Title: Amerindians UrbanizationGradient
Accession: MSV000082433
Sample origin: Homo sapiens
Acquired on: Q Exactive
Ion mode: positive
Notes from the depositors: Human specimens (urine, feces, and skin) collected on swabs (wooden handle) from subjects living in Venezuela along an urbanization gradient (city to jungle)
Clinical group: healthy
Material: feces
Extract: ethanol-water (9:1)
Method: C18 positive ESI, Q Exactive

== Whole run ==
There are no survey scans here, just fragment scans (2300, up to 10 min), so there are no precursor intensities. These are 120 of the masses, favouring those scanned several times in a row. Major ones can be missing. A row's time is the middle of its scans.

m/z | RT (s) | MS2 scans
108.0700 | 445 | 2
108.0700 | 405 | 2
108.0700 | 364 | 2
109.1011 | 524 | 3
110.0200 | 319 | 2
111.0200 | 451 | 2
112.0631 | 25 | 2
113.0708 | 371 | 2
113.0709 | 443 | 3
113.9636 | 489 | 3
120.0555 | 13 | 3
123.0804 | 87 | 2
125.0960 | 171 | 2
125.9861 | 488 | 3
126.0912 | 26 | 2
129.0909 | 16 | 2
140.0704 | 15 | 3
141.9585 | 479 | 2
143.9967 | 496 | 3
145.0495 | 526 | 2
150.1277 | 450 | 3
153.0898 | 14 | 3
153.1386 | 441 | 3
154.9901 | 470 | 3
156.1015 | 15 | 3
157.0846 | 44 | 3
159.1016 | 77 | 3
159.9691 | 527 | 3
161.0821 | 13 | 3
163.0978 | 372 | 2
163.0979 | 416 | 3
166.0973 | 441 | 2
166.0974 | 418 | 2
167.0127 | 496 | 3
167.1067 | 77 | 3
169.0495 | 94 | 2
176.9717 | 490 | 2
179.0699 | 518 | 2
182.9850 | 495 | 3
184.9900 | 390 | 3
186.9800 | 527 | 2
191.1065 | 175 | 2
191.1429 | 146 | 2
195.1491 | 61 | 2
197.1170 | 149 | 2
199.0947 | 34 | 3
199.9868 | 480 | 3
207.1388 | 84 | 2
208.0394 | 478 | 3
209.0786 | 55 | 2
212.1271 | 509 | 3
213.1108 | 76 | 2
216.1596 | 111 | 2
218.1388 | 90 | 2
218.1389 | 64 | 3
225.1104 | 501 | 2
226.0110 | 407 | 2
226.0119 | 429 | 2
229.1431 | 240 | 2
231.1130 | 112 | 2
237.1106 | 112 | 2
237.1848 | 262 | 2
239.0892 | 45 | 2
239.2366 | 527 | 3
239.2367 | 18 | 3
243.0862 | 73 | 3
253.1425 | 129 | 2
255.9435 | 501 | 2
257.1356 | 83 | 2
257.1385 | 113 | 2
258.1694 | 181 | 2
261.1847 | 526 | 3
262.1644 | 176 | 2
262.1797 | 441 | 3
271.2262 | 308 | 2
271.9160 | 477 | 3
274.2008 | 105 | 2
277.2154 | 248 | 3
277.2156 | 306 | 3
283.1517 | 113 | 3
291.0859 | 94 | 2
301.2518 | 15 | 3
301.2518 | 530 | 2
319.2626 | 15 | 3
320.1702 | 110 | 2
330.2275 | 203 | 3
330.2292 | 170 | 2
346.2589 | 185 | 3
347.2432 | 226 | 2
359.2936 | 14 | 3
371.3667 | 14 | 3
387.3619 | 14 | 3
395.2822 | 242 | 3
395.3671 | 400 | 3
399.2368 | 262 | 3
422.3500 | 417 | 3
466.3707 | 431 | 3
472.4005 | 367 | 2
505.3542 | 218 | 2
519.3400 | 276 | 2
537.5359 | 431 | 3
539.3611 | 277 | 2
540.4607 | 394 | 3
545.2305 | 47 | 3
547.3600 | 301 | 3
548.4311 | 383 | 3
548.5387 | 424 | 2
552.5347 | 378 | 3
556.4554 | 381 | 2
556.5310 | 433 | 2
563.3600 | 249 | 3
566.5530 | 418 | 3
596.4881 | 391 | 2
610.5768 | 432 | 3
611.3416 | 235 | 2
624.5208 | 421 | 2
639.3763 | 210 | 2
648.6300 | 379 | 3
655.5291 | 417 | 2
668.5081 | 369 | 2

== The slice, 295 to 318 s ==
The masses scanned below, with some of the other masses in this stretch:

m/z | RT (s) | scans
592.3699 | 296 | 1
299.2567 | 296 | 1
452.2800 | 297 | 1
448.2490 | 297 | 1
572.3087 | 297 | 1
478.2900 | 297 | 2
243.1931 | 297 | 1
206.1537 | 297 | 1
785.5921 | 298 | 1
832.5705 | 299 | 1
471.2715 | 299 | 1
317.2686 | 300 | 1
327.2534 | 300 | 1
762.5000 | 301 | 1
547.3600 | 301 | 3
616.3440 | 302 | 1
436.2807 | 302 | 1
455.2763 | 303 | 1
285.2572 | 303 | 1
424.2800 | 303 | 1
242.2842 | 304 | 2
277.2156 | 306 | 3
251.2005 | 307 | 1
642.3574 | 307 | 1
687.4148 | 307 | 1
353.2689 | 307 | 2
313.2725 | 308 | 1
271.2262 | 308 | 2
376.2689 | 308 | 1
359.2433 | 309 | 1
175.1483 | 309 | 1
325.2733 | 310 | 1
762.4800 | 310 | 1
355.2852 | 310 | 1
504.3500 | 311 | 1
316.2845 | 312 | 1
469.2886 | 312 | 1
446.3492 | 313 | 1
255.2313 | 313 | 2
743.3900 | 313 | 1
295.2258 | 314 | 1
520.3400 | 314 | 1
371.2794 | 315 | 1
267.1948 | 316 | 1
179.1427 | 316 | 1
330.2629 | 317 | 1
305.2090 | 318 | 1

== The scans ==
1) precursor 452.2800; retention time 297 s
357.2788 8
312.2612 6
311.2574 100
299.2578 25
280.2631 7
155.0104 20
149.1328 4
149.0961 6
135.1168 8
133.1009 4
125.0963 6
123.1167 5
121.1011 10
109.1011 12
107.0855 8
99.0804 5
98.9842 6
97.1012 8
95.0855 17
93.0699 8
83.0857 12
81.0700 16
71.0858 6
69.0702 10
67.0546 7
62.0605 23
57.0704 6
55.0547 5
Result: Level 3: C21H42NO7P | [M+H]+ | LPE 16:1 or isomer. Class: lysophosphatidylethanolamine.
Annotated peaks:
m/z 71.0858 C5H11+
m/z 81.0700 C6H9+
m/z 83.0857 C6H11+
m/z 93.0699 C7H9+
m/z 95.0855 C7H11+
m/z 97.1012 C7H13+
m/z 98.9842 H4O4P+
m/z 107.0855 C8H11+
m/z 109.1011 C8H13+
m/z 123.1167 C9H15+
m/z 135.1168 C10H15+
m/z 149.1328 C11H17+
m/z 155.0104 C3H8O5P+
m/z 280.2631 C18H34NO+
m/z 311.2574 C19H35O3+

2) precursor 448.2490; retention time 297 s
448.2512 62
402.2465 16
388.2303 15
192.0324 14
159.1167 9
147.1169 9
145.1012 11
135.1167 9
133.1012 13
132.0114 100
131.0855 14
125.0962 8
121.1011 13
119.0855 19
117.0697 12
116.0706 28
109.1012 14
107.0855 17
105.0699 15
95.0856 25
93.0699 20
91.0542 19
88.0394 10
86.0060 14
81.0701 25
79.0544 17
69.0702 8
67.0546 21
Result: Mass differences fit C2H4O2 to 388.2303. Fragments with one fitting formula: 159.1167 C12H15+, 147.1169 C11H15+, 145.1012 C11H13+, 135.1167 C10H15+, 131.0855 C10H11+, 119.0855 C9H11+, 117.0697 C9H9+, 116.0706 C5H10NO2+, 109.1012 C8H13+, 107.0855 C8H11+, 105.0699 C8H9+, 95.0856 C7H11+, 93.0699 C7H9+, 91.0542 C7H7+, 88.0394 C3H6NO2+, 81.0701 C6H9+, 79.0544 C6H7+, 69.0702 C5H9+, 67.0546 C5H7+. Possible markers: 91.0542 (benzyl or tropylium). Tentative formulas, best first: C25H38NO4S+ 0.36. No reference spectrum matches.

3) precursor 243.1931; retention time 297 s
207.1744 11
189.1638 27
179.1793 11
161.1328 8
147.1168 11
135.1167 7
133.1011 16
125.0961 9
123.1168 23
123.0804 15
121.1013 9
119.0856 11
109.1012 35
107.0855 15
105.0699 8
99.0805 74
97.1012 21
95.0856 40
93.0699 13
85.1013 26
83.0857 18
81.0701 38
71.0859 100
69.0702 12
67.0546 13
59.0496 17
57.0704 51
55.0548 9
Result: No formula scored well. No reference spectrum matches.

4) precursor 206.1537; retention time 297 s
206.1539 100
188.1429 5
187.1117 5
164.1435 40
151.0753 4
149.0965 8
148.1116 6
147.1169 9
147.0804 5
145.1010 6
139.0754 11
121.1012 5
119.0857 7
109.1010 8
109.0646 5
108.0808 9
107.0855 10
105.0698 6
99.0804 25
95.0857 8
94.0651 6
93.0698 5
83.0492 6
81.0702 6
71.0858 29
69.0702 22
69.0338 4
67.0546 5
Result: The ion is C13H20NO+.
Annotated peaks:
m/z 67.0546 C5H7+
m/z 69.0338 C4H5O+
m/z 69.0702 C5H9+
m/z 71.0858 C5H11+
m/z 81.0702 C6H9+
m/z 83.0492 C5H7O+
m/z 93.0698 C7H9+
m/z 94.0651 C6H8N+
m/z 95.0857 C7H11+
m/z 99.0804 C6H11O+
m/z 105.0698 C8H9+
m/z 107.0855 C8H11+ (C5H9NO lost)
m/z 108.0808 C7H10N+ (C6H10O lost)
m/z 109.0646 C7H9O+ (C6H11N lost)
m/z 109.1010 C8H13+ (C5H7NO lost)
m/z 119.0857 C9H11+ (C4H9NO lost)
m/z 145.1010 C11H13+ (C2H7NO lost)
m/z 147.0804 C10H11O+ (C3H9N lost)
m/z 147.1169 C11H15+ (C2H5NO lost)
m/z 148.1116 C10H14N+ (C3H6O lost)
m/z 149.0965 C10H13O+ (C3H7N lost)
m/z 164.1435 C11H18N+ (C2H2O lost)
m/z 188.1429 C13H18N+ (H2O lost)
m/z 206.1539 C13H20NO+ precursor

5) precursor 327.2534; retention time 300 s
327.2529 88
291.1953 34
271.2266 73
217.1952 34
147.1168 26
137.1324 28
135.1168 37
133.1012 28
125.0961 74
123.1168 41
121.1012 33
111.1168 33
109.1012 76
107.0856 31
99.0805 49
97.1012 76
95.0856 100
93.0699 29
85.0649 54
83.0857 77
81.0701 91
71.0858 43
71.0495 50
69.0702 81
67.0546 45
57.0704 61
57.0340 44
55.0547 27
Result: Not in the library, but it fragments like FA 18:1 offset by +43.9898 = +CO2. Likely C19H34O4, observed as [M+H]+. Most simply a carboxyl group added, position undetermined. The scaffold is a hypothesis.
Annotated peaks:
m/z 55.0547 C4H7+
m/z 57.0340 C3H5O+
m/z 57.0704 C4H9+
m/z 67.0546 C5H7+
m/z 69.0702 C5H9+
m/z 71.0495 C4H7O+
m/z 71.0858 C5H11+
m/z 81.0701 C6H9+
m/z 83.0857 C6H11+
m/z 85.0649 C5H9O+
m/z 93.0699 C7H9+
m/z 95.0856 C7H11+
m/z 97.1012 C7H13+
m/z 99.0805 C6H11O+
m/z 107.0856 C8H11+
m/z 109.1012 C8H13+
m/z 111.1168 C8H15+
m/z 123.1168 C9H15+
m/z 135.1168 C10H15+
m/z 137.1324 C10H17+
m/z 327.2529 C19H35O4+ precursor

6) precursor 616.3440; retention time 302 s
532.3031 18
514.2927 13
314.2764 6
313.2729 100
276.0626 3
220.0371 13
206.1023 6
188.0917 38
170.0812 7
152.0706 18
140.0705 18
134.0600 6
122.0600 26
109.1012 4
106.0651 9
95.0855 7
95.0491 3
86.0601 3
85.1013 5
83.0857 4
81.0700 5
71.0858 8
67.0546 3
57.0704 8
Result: C27H55NO12P+; most likely C27H54NO12P as [M+H]+. No structure assigned. Likely class: Glycerophospholipids.
Annotated peaks:
m/z 57.0704 C4H9+
m/z 71.0858 C5H11+
m/z 81.0700 C6H9+
m/z 85.1013 C6H13+
m/z 95.0855 C7H11+
m/z 106.0651 C7H8N+
m/z 109.1012 C8H13+
m/z 122.0600 C7H8NO+
m/z 134.0600 C8H8NO+
m/z 140.0705 C7H10NO2+
m/z 152.0706 C8H10NO2+
m/z 170.0812 C8H12NO3+
m/z 188.0917 C8H14NO4+
m/z 206.1023 C8H16NO5+
m/z 220.0371 C7H11NO5P+
m/z 313.2729 C19H37O3+
m/z 514.2927 C26H45NO7P+
m/z 532.3031 C26H47NO8P+
Ranked candidates for C27H54NO12P [M+H]+:
CCCCCCCCCCCCCCCC(=O)OCC(O)COP(=O)(O)OCCNCC1(O)OCC(O)C(O)C1O: 0.24
CCCCCCCCCCCCCCCC(=O)OC(CO)COP(=O)(O)OCCNCC1(O)OCC(O)C(O)C1O: 0.09
not listed: 0.67

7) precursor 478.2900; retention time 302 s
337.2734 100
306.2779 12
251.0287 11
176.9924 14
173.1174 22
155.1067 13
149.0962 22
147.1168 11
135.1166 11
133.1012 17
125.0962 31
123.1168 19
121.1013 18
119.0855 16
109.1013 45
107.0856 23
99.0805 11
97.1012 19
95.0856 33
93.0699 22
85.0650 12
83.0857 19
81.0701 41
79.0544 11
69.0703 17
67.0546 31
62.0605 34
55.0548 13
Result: Fragments are those of a lysophosphatidylethanolamine. Mass fits LPE 18:2, C23H44NO7P, as [M+H]+. The chain is known only by its carbons and double bonds.
Annotated peaks:
m/z 55.0548 C4H7+
m/z 62.0605 C2H8NO+
m/z 67.0546 C5H7+
m/z 69.0703 C5H9+
m/z 79.0544 C6H7+
m/z 81.0701 C6H9+
m/z 83.0857 C6H11+
m/z 85.0650 C5H9O+
m/z 93.0699 C7H9+
m/z 95.0856 C7H11+
m/z 97.1012 C7H13+
m/z 99.0805 C6H11O+
m/z 107.0856 C8H11+
m/z 109.1013 C8H13+
m/z 119.0855 C9H11+
m/z 123.1168 C9H15+
m/z 135.1166 C10H15+
m/z 147.1168 C11H15+
m/z 149.0962 C10H13O+
m/z 155.1067 C9H15O2+
m/z 173.1174 C9H17O3+
m/z 306.2779 C20H36NO+
m/z 337.2734 C21H37O3+

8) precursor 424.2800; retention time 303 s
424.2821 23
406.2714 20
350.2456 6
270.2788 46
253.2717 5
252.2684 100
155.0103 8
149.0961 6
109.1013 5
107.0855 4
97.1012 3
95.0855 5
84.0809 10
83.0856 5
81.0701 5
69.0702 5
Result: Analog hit: LPE O-16:1 | [M+H]+ | delta -14.0157 | -CH2. That gives C20H42NO6P ([M+H]+). Suggests one CH2 fewer (demethylated form or lower homolog). Treat the relationship as a lead only.
Annotated peaks:
m/z 69.0702 C5H9+
m/z 81.0701 C6H9+
m/z 83.0856 C6H11+
m/z 84.0809 C5H10N+
m/z 95.0855 C7H11+
m/z 97.1012 C7H13+
m/z 155.0103 C3H8O5P+
m/z 252.2684 C17H34N+
m/z 270.2788 C17H36NO+
m/z 406.2714 C20H41NO5P+ (H2O lost)
m/z 424.2821 C20H43NO6P+ precursor

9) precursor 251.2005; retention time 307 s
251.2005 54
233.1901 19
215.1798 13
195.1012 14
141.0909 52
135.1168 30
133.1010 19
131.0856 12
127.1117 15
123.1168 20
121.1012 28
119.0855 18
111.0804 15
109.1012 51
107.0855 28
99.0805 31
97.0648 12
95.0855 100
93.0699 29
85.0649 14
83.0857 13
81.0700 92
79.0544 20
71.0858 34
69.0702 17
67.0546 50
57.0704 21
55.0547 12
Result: The ion is C16H27O2+.
Annotated peaks:
m/z 55.0547 C4H7+
m/z 57.0704 C4H9+
m/z 67.0546 C5H7+
m/z 69.0702 C5H9+
m/z 71.0858 C5H11+
m/z 79.0544 C6H7+
m/z 81.0700 C6H9+
m/z 83.0857 C6H11+
m/z 85.0649 C5H9O+
m/z 93.0699 C7H9+
m/z 95.0855 C7H11+
m/z 97.0648 C6H9O+
m/z 99.0805 C6H11O+
m/z 107.0855 C8H11+
m/z 109.1012 C8H13+
m/z 111.0804 C7H11O+
m/z 119.0855 C9H11+
m/z 123.1168 C9H15+
m/z 127.1117 C8H15O+
m/z 131.0856 C10H11+
m/z 135.1168 C10H15+
m/z 141.0909 C8H13O2+
m/z 215.1798 C16H23+ (2 H2O lost)
m/z 233.1901 C16H25O+ (H2O lost)
m/z 251.2005 C16H27O2+ precursor

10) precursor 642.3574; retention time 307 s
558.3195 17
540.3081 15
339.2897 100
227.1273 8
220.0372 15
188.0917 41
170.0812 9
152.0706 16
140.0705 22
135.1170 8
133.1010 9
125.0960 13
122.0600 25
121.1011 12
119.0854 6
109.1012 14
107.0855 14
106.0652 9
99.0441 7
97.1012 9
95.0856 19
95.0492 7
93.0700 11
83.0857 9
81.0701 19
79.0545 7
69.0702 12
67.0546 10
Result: Fragments with one fitting formula: 135.1170 C10H15+, 119.0854 C9H11+, 109.1012 C8H13+, 107.0855 C8H11+, 106.0652 C7H8N+, 97.1012 C7H13+, 95.0856 C7H11+, 93.0700 C7H9+, 83.0857 C6H11+, 81.0701 C6H9+, 79.0545 C6H7+, 69.0702 C5H9+, 67.0546 C5H7+. No formula scored well. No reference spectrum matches.

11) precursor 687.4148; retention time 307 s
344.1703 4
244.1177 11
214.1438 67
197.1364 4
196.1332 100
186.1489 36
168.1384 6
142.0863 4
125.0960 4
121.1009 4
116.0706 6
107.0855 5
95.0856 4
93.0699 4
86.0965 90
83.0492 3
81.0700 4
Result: C33H59N4O11+; most likely C33H55N3O11 as [M+NH4]+. No structure assigned. Likely class: Peptidomimetics.
Annotated peaks:
m/z 86.0965 C5H12N+
m/z 107.0855 C8H11+
m/z 116.0706 C5H10NO2+
m/z 142.0863 C7H12NO2+
m/z 168.1384 C10H18NO+
m/z 186.1489 C10H20NO2+
m/z 196.1332 C11H18NO2+
m/z 214.1438 C11H20NO3+
m/z 244.1177 C11H18NO5+
Ranked candidates for C33H55N3O11 [M+NH4]+:
CC(C)C1OC(=O)C(C(C)C)N(C)C(=O)C(C(C)C)OC(=O)C(C(C)C(=O)O)N(C)C(=O)C(C(C)C)OC(=O)C(C(C)C)N(C)C1=O (in silico): 0.20
CC(C)C1OC(=O)C(C(C)C)N(C)C(=O)C(C(C)C)OC(=O)C(C(C)C)N(C)C(=O)C(C(C)C(=O)O)OC(=O)C(C(C)C)N(C)C1=O (in silico): 0.03
not listed: 0.77

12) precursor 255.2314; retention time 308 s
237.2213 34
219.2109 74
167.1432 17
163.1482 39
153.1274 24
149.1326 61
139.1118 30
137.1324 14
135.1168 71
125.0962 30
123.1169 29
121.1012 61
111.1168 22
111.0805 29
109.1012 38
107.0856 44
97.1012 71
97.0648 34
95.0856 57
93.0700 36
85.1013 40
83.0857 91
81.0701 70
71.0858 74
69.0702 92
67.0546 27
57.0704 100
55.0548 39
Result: The ion is C16H31O2+. Likely class: Fatty Acyls.
Annotated peaks:
m/z 55.0548 C4H7+
m/z 57.0704 C4H9+
m/z 67.0546 C5H7+
m/z 69.0702 C5H9+
m/z 71.0858 C5H11+
m/z 81.0701 C6H9+
m/z 83.0857 C6H11+
m/z 85.1013 C6H13+
m/z 93.0700 C7H9+
m/z 95.0856 C7H11+
m/z 97.0648 C6H9O+
m/z 97.1012 C7H13+
m/z 107.0856 C8H11+
m/z 109.1012 C8H13+
m/z 111.0805 C7H11O+
m/z 111.1168 C8H15+
m/z 123.1169 C9H15+
m/z 135.1168 C10H15+
m/z 137.1324 C10H17+
m/z 139.1118 C9H15O+
m/z 153.1274 C10H17O+
m/z 167.1432 C11H19O+ (C5H12O lost)
m/z 219.2109 C16H27+ (2 H2O lost)
m/z 237.2213 C16H29O+ (H2O lost)

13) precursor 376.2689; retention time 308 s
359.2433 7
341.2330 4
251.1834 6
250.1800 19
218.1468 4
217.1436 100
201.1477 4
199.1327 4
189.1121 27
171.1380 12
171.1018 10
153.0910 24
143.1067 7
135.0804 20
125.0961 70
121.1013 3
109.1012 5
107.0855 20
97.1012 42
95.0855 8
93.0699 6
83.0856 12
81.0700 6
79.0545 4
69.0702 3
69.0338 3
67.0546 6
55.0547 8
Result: C19H38NO6+; most likely C19H34O6 as [M+NH4]+. No structure assigned.
Annotated peaks:
m/z 55.0547 C4H7+
m/z 67.0546 C5H7+
m/z 81.0700 C6H9+
m/z 83.0856 C6H11+
m/z 93.0699 C7H9+
m/z 95.0855 C7H11+
m/z 97.1012 C7H13+
m/z 107.0855 C8H11+
m/z 109.1012 C8H13+
m/z 135.0804 C9H11O+
m/z 143.1067 C8H15O2+
m/z 153.0910 C9H13O2+
m/z 171.1018 C9H15O3+
m/z 171.1380 C10H19O2+
m/z 189.1121 C9H17O4+
m/z 199.1327 C11H19O3+
m/z 217.1436 C11H21O4+
m/z 359.2433 C19H35O6+ (NH3 lost)
Ranked candidates for C19H34O6 [M+NH4]+:
CCOC(=O)CCCCCCCC(=O)OCCCCCCCC(=O)O (in silico): 0.17
CCOC(=O)CCCCCCCOC(=O)CCCCCCCC(=O)O (in silico): 0.03
not listed: 0.80

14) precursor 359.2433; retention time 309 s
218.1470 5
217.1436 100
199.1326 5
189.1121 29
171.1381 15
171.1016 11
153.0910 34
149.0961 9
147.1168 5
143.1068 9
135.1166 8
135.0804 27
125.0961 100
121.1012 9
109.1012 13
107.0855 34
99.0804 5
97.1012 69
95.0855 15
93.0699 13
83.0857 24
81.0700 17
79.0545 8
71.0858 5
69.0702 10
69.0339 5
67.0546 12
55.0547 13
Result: Elutes with scan 13, and together they fit one molecule, C19H34O6, as [M+NH4]+ there and [M+H]+ here. That would make the ion C19H35O6+.
Annotated peaks:
m/z 55.0547 C4H7+
m/z 67.0546 C5H7+
m/z 69.0339 C4H5O+
m/z 69.0702 C5H9+
m/z 71.0858 C5H11+
m/z 79.0545 C6H7+
m/z 81.0700 C6H9+
m/z 83.0857 C6H11+
m/z 93.0699 C7H9+
m/z 95.0855 C7H11+
m/z 97.1012 C7H13+
m/z 99.0804 C6H11O+
m/z 107.0855 C8H11+
m/z 109.1012 C8H13+
m/z 135.0804 C9H11O+
m/z 135.1166 C10H15+
m/z 143.1068 C8H15O2+
m/z 147.1168 C11H15+
m/z 149.0961 C10H13O+
m/z 153.0910 C9H13O2+
m/z 171.1016 C9H15O3+
m/z 171.1381 C10H19O2+
m/z 189.1121 C9H17O4+
m/z 199.1326 C11H19O3+
m/z 217.1436 C11H21O4+
Ranked candidates for C19H34O6 [M+H]+:
CCOC(=O)CCCCCCCC(=O)OCCCCCCCC(=O)O (in silico): 0.15
CCOC(=O)CCCCCCCOC(=O)CCCCCCCC(=O)O (in silico): 0.04
not listed: 0.81

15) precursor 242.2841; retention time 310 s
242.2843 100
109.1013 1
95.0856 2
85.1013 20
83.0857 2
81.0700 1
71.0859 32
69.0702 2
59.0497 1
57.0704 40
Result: The ion is C16H36N+. Likely class: Organonitrogen compounds.
Annotated peaks:
m/z 57.0704 C4H9+
m/z 69.0702 C5H9+
m/z 71.0859 C5H11+
m/z 83.0857 C6H11+
m/z 85.1013 C6H13+
m/z 242.2843 C16H36N+ precursor

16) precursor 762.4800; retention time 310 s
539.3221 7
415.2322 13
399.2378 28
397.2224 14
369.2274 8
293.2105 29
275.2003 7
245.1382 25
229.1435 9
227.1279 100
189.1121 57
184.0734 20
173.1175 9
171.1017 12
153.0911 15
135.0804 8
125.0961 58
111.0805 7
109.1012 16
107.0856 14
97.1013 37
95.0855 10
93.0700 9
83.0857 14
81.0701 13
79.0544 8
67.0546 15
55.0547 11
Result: Fragments with one fitting formula: 109.1012 C8H13+, 107.0856 C8H11+, 97.1013 C7H13+, 95.0855 C7H11+, 93.0700 C7H9+, 83.0857 C6H11+, 81.0701 C6H9+, 79.0544 C6H7+, 67.0546 C5H7+, 55.0547 C4H7+. No formula scored well. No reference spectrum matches.

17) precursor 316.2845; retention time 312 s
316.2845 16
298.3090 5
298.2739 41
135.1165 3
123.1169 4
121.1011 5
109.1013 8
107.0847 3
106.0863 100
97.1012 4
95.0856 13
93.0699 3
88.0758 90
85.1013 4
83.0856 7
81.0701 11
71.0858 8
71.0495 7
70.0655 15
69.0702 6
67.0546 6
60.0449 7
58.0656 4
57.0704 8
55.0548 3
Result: Level 3: related to the [M+H]+ ion of Thr-C14:0, CCCCCCCCCCCCCC(=O)NC(C(=O)O)C(C)O, with +H2 -O (-13.9793 Da). That gives C18H37NO3 ([M+H]+). The formula is firmer than the structure.
Annotated peaks:
m/z 55.0548 C4H7+
m/z 57.0704 C4H9+
m/z 60.0449 C2H6NO+
m/z 67.0546 C5H7+
m/z 69.0702 C5H9+
m/z 70.0655 C4H8N+
m/z 71.0858 C5H11+
m/z 81.0701 C6H9+
m/z 83.0856 C6H11+
m/z 85.1013 C6H13+
m/z 88.0758 C4H10NO+
m/z 95.0856 C7H11+
m/z 97.1012 C7H13+
m/z 106.0863 C4H12NO2+
m/z 107.0847 C8H11+
m/z 109.1013 C8H13+
m/z 123.1169 C9H15+
m/z 298.2739 C18H36NO2+ (H2O lost)
m/z 316.2845 C18H38NO3+ precursor

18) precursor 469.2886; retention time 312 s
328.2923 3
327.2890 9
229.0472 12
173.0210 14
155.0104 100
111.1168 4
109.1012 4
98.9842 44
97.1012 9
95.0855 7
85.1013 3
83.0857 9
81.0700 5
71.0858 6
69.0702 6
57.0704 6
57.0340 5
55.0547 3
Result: Fragments with one fitting formula: 97.1012 C7H13+, 95.0855 C7H11+, 83.0857 C6H11+, 81.0700 C6H9+, 71.0858 C5H11+, 69.0702 C5H9+, 57.0704 C4H9+, 57.0340 C3H5O+. No formula scored well. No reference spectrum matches.

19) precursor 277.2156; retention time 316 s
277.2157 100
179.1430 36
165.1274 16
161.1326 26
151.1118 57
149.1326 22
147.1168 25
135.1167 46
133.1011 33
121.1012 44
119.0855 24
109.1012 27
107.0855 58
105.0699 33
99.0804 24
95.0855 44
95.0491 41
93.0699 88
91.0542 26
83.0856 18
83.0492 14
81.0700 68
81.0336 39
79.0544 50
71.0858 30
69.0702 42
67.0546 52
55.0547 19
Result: The ion is C18H29O2+. May be an in-source fragment.
Annotated peaks:
m/z 55.0547 C4H7+
m/z 67.0546 C5H7+
m/z 69.0702 C5H9+
m/z 71.0858 C5H11+
m/z 79.0544 C6H7+
m/z 81.0336 C5H5O+
m/z 81.0700 C6H9+
m/z 83.0492 C5H7O+
m/z 83.0856 C6H11+
m/z 91.0542 C7H7+
m/z 93.0699 C7H9+
m/z 95.0491 C6H7O+
m/z 95.0855 C7H11+
m/z 99.0804 C6H11O+
m/z 105.0699 C8H9+
m/z 107.0855 C8H11+
m/z 109.1012 C8H13+
m/z 119.0855 C9H11+
m/z 135.1167 C10H15+
m/z 147.1168 C11H15+
m/z 149.1326 C11H17+
m/z 151.1118 C10H15O+
m/z 161.1326 C12H17+
m/z 165.1274 C11H17O+
m/z 179.1430 C12H19O+ (C6H10O lost)
m/z 277.2157 C18H29O2+ precursor

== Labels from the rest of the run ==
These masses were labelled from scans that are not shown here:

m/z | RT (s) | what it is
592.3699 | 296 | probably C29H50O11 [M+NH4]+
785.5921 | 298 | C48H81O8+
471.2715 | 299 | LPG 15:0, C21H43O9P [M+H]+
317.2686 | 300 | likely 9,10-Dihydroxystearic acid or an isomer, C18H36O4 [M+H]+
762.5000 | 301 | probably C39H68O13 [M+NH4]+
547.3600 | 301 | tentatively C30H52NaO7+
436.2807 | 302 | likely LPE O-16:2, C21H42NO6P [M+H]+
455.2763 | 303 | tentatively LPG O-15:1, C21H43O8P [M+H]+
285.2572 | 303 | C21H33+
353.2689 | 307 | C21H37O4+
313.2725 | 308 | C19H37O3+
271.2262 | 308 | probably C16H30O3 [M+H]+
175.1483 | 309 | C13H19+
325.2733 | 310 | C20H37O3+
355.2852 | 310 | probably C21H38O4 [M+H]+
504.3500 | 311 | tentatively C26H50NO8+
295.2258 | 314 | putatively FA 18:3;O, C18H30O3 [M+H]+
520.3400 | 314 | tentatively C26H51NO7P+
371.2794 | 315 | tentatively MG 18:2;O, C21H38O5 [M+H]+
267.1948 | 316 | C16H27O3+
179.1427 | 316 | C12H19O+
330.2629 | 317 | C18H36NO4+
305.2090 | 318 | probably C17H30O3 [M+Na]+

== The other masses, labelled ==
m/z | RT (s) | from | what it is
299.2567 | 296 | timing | probably [M+H-H2O]+ of the molecule that gives 317.2686 (likely 9,10-Dihydroxystearic acid or an isomer)
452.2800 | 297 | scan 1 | tentatively LPE 16:1 or an isomer, C21H42NO7P [M+H]+
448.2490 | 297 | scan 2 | not assigned
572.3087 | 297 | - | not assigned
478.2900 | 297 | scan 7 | LPE 18:2, C23H44NO7P [M+H]+
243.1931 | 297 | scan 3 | not assigned
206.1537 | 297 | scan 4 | C13H20NO+
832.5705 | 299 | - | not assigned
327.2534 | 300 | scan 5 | probably C19H34O4 [M+H]+
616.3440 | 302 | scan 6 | probably C27H54NO12P [M+H]+
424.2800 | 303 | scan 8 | probably C20H42NO6P [M+H]+
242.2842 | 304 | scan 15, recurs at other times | C16H36N+ (perhaps background, or a peak's tail)
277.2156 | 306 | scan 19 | C18H29O2+
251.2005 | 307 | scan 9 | C16H27O2+
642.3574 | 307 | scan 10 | not assigned
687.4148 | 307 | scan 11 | probably C33H55N3O11 [M+NH4]+
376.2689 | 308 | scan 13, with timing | probably [M+NH4]+ of the molecule that gives 359.2433 (C19H34O6)
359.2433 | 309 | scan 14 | probably C19H34O6 [M+H]+
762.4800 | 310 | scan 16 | not assigned
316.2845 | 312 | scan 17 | probably C18H37NO3 [M+H]+
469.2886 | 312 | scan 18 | not assigned
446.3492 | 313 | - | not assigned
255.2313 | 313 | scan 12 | C16H31O2+
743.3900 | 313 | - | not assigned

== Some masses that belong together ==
- At 300 s, 2 masses probably come from one molecule, likely 9,10-Dihydroxystearic acid or an isomer (C18H36O4): 317.2686 [M+H]+ and 299.2567 [M+H-H2O]+.
- At 309 s, 2 masses probably come from one molecule, C19H34O6: 359.2433 [M+H]+ and 376.2689 [M+NH4]+.